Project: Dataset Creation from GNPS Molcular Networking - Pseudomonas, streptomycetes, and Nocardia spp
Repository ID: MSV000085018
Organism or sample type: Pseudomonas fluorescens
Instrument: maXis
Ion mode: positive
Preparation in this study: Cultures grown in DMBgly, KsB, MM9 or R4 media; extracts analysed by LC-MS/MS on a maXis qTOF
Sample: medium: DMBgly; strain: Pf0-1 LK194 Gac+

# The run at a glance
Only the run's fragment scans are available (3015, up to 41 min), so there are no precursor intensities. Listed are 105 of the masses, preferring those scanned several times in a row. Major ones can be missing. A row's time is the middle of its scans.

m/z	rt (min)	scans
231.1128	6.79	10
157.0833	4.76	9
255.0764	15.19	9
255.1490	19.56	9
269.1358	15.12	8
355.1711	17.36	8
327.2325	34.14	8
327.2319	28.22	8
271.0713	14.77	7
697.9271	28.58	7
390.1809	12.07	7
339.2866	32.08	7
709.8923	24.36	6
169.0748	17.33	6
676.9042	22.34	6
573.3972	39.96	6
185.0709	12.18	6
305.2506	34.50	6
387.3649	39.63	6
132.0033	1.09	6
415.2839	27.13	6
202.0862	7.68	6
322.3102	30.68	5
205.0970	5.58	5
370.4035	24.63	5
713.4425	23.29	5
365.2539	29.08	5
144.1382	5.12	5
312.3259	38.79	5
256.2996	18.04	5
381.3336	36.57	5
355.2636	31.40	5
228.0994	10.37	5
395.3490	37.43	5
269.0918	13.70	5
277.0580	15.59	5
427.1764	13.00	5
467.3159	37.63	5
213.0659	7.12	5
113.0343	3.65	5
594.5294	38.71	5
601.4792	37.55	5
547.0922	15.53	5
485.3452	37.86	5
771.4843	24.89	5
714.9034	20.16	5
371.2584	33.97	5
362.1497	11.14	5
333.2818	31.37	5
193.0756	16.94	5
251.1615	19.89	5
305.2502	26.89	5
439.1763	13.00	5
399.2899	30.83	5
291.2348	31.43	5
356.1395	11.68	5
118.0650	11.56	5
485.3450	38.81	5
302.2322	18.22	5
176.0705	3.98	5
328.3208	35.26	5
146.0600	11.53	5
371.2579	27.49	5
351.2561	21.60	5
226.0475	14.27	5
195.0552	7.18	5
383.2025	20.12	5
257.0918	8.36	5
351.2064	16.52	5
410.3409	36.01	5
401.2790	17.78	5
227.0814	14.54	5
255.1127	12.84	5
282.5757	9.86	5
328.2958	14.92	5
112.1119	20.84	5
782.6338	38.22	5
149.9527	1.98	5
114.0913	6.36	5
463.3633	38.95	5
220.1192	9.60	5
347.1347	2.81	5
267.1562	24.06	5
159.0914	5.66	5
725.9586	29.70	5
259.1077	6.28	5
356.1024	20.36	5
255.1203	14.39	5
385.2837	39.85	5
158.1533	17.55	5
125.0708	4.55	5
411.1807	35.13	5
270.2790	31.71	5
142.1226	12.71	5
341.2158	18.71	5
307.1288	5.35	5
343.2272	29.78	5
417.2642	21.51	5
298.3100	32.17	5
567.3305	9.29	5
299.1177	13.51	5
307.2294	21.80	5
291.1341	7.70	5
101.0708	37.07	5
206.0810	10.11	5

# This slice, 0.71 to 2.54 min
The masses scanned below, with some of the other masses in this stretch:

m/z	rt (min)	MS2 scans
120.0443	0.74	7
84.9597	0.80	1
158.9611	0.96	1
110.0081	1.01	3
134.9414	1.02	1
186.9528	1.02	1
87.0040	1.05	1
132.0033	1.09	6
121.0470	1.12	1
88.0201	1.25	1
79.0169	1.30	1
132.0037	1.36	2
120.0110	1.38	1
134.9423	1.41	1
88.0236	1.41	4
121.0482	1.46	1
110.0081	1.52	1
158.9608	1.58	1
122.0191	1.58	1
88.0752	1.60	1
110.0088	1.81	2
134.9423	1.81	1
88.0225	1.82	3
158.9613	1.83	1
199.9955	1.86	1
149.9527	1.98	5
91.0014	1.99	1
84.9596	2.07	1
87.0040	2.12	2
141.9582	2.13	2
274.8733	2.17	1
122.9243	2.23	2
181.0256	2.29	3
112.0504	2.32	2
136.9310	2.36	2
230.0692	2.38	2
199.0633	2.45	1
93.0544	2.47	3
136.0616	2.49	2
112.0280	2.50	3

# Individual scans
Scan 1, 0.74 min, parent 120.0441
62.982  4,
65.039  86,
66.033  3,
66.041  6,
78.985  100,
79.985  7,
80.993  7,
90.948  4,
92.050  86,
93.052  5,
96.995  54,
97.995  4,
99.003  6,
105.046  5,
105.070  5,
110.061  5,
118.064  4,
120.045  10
Composition C7H6NO+; not identified further. Estimated probability 1.00.
Assigned peaks:
65.039 = C5H5+ (C2HNO lost)
92.050 = C6H6N+ (CO lost)
120.045 = C7H6NO+ precursor

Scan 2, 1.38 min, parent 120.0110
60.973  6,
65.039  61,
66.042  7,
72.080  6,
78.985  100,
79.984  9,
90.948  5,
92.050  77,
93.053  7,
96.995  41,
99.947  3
Tentative composition C3H6NO2S+. Much of the strong signal is not assigned to this ion.

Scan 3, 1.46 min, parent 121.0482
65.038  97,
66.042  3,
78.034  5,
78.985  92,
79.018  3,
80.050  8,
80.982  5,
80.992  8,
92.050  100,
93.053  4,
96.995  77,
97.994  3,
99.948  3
Formula: undetermined. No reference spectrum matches.

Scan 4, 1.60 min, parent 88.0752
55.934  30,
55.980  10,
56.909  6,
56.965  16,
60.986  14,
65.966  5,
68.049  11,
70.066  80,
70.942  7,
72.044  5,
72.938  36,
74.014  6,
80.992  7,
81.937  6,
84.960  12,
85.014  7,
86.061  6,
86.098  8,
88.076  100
Likely formula C4H9NO ([M+H]+, ion C4H10NO+).

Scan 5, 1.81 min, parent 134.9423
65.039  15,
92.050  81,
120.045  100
Formula: undetermined. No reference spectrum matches.

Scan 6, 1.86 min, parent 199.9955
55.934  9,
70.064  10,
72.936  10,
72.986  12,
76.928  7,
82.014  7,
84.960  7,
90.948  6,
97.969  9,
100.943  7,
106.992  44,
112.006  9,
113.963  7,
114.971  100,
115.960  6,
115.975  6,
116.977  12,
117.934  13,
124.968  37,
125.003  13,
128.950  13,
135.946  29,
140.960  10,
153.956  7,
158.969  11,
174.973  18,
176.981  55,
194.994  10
Reads as inorganic or metal-containing ion. Estimated probability 0.65.

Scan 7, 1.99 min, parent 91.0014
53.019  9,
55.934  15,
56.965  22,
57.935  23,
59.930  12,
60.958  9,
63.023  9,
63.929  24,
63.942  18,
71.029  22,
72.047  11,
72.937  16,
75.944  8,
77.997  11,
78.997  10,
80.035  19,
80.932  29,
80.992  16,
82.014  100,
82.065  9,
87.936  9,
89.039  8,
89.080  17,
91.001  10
Formula: undetermined. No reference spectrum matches.

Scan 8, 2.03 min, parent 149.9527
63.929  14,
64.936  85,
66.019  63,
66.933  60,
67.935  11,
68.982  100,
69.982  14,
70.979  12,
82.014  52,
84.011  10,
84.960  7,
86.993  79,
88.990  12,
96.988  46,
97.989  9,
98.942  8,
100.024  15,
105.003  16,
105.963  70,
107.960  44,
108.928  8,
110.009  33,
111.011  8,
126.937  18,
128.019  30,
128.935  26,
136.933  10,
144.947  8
Losses from the precursor: CO2 to 105.963. Formula: undetermined. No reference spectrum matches.

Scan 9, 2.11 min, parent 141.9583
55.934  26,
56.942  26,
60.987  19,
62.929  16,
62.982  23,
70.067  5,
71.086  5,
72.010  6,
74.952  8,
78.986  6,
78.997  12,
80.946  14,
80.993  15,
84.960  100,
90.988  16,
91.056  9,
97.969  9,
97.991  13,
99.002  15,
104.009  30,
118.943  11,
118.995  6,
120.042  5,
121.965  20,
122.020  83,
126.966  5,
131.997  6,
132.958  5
Reads as inorganic or metal-containing ion. A better scan would help confirm this. Estimated probability 0.78.

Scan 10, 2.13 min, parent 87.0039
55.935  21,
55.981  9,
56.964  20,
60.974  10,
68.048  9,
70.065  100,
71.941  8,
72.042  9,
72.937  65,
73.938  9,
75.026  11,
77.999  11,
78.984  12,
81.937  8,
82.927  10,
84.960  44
Reads as inorganic or metal-containing ion. Estimated probability 0.80.

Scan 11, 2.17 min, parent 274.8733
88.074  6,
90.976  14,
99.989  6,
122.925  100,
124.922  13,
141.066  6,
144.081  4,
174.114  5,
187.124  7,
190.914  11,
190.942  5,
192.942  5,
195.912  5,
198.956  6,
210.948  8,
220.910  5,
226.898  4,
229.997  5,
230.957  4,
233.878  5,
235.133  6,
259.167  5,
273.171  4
Reads as inorganic or metal-containing ion. Estimated probability 0.80.

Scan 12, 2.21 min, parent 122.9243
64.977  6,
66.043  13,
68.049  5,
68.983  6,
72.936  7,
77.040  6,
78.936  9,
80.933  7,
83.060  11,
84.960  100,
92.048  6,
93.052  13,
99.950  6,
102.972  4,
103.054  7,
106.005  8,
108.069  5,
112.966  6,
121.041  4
Formula: undetermined. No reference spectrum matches.

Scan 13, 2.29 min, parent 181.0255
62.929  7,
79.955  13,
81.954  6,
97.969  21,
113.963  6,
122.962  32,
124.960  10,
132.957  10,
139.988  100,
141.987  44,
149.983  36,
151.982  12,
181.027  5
Reads as inorganic or metal-containing ion. Estimated probability 0.80.

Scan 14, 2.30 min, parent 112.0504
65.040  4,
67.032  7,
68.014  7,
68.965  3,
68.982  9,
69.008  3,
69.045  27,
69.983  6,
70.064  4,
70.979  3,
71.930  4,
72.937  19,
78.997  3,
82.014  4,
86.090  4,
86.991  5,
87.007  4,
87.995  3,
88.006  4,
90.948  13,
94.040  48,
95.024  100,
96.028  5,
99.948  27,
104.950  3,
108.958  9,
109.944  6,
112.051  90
Likely formula C4H5N3O ([M+H]+, ion C4H6N3O+). Estimated probability 0.92.
Assigned peaks:
68.014 = C3H2NO+ (CH4N2 lost)
69.045 = C3H5N2+ (HNCO lost)
94.040 = C4H4N3+ (H2O lost)
95.024 = C4H3N2O+ (NH3 lost)
112.051 = C4H6N3O+ precursor
Chance of each structure for C4H5N3O [M+H]+:
Cytosine, N=c1ccnc(O)[nH]1 34%
not listed 66%

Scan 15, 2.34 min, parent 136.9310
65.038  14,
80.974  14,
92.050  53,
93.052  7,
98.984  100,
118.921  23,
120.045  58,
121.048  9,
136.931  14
Losses from the precursor: H2O to 118.921. Formula: undetermined. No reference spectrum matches.

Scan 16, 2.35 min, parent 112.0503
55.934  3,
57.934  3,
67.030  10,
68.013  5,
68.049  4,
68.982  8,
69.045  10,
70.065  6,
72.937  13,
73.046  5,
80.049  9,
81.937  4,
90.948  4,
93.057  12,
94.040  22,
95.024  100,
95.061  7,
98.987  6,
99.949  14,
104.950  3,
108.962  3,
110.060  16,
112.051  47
Likely formula C4H5N3O ([M+H]+, ion C4H6N3O+). Estimated probability 0.98.
Assigned peaks:
67.030 = C3H3N2+ (CH3NO lost)
68.013 = C3H2NO+ (CH4N2 lost)
69.045 = C3H5N2+ (HNCO lost)
94.040 = C4H4N3+ (H2O lost)
95.024 = C4H3N2O+ (NH3 lost)
112.051 = C4H6N3O+ precursor
Chance of each structure for C4H5N3O [M+H]+:
Cytosine, N=c1ccnc(O)[nH]1 10%
not listed 90%

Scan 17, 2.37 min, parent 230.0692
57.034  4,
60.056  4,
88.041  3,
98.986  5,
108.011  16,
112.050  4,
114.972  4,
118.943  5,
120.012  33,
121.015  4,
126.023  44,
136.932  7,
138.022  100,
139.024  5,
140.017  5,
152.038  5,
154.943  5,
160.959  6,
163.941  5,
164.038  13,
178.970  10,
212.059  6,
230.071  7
C6H15NO6S, [M+H]+: TES or an isomer (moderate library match). C(CO)(CO)(CO)NCCS(=O)(=O)O. Belongs to Organic acids and derivatives > Organic sulfonic acids and derivatives.
Assigned peaks:
57.034 = C3H5O+
108.011 = C2H6NO2S+
120.012 = C3H6NO2S+
126.023 = C2H8NO3S+
138.022 = C3H8NO3S+ (C3H8O3 lost)
164.038 = C5H10NO3S+
212.059 = C6H14NO5S+ (H2O lost)
230.071 = C6H16NO6S+ precursor

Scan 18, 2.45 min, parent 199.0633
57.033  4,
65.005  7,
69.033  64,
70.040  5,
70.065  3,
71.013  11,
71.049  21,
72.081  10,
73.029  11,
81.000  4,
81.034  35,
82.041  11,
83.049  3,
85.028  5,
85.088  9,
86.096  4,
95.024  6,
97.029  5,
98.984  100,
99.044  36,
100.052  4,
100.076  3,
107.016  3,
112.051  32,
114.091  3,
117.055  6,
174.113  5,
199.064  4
By mass alone: 112.051 C4H6N3O+, 95.024 C4H3N2O+, 81.034 C5H5O+, 72.081 C4H10N+. Formula: undetermined. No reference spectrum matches.

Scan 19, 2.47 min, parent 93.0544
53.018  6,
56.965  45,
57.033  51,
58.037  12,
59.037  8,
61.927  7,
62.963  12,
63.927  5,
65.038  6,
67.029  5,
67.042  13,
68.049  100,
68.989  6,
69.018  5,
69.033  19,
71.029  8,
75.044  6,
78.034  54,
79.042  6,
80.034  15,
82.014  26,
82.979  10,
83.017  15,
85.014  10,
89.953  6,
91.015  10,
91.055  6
Composition C3H9O3+; not identified further. Much of the strong signal is not assigned to this ion.

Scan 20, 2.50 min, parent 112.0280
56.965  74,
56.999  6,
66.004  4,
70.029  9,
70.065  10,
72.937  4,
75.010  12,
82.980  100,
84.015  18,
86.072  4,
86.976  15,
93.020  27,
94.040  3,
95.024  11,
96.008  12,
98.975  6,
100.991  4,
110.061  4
By mass alone: 96.008 C4H2NO2+, 95.024 C4H3N2O+, 70.029 C3H4NO+. Formula: undetermined. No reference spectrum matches.

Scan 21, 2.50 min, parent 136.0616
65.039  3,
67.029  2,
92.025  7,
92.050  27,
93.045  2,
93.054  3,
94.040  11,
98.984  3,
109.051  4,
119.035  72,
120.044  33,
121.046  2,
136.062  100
Losses from the precursor: NH3 to 119.035. By mass alone: 119.035 C5H3N4+, 94.040 C4H4N3+, 92.050 C6H6N+. Formula: undetermined. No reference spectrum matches.

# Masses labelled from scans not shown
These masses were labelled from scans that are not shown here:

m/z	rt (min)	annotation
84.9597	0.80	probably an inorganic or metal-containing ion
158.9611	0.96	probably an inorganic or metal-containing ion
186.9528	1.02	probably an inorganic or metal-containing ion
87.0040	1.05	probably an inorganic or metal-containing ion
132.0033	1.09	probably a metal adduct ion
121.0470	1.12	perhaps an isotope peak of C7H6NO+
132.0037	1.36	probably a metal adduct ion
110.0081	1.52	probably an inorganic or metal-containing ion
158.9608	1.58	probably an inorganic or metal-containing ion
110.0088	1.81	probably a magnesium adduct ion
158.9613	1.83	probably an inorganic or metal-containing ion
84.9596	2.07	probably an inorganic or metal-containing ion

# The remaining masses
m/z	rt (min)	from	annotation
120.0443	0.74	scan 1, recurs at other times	C7H6NO+ (perhaps background, or a peak's tail)
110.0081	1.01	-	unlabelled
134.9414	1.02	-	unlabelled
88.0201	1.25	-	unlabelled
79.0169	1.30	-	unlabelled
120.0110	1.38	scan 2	tentatively C3H6NO2S+ (the spectrum may be mixed)
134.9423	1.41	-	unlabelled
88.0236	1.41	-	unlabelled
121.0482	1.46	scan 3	unlabelled
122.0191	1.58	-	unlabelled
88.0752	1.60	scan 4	probably C4H9NO [M+H]+
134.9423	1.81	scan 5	unlabelled
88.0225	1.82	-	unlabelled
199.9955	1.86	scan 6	probably an inorganic or metal-containing ion
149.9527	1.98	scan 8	unlabelled
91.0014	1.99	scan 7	unlabelled
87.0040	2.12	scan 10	probably an inorganic or metal-containing ion
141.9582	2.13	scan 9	probably an inorganic or metal-containing ion
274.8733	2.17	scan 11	probably an inorganic or metal-containing ion
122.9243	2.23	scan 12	unlabelled
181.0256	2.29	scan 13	probably an inorganic or metal-containing ion
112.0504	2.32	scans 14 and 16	probably C4H5N3O [M+H]+
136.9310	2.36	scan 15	unlabelled
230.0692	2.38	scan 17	tentatively TES or an isomer, C6H15NO6S [M+H]+, usually a lab contaminant
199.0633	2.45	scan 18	unlabelled
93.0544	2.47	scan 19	probably C3H9O3+ (the spectrum may be mixed)
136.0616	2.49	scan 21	unlabelled
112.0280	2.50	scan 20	unlabelled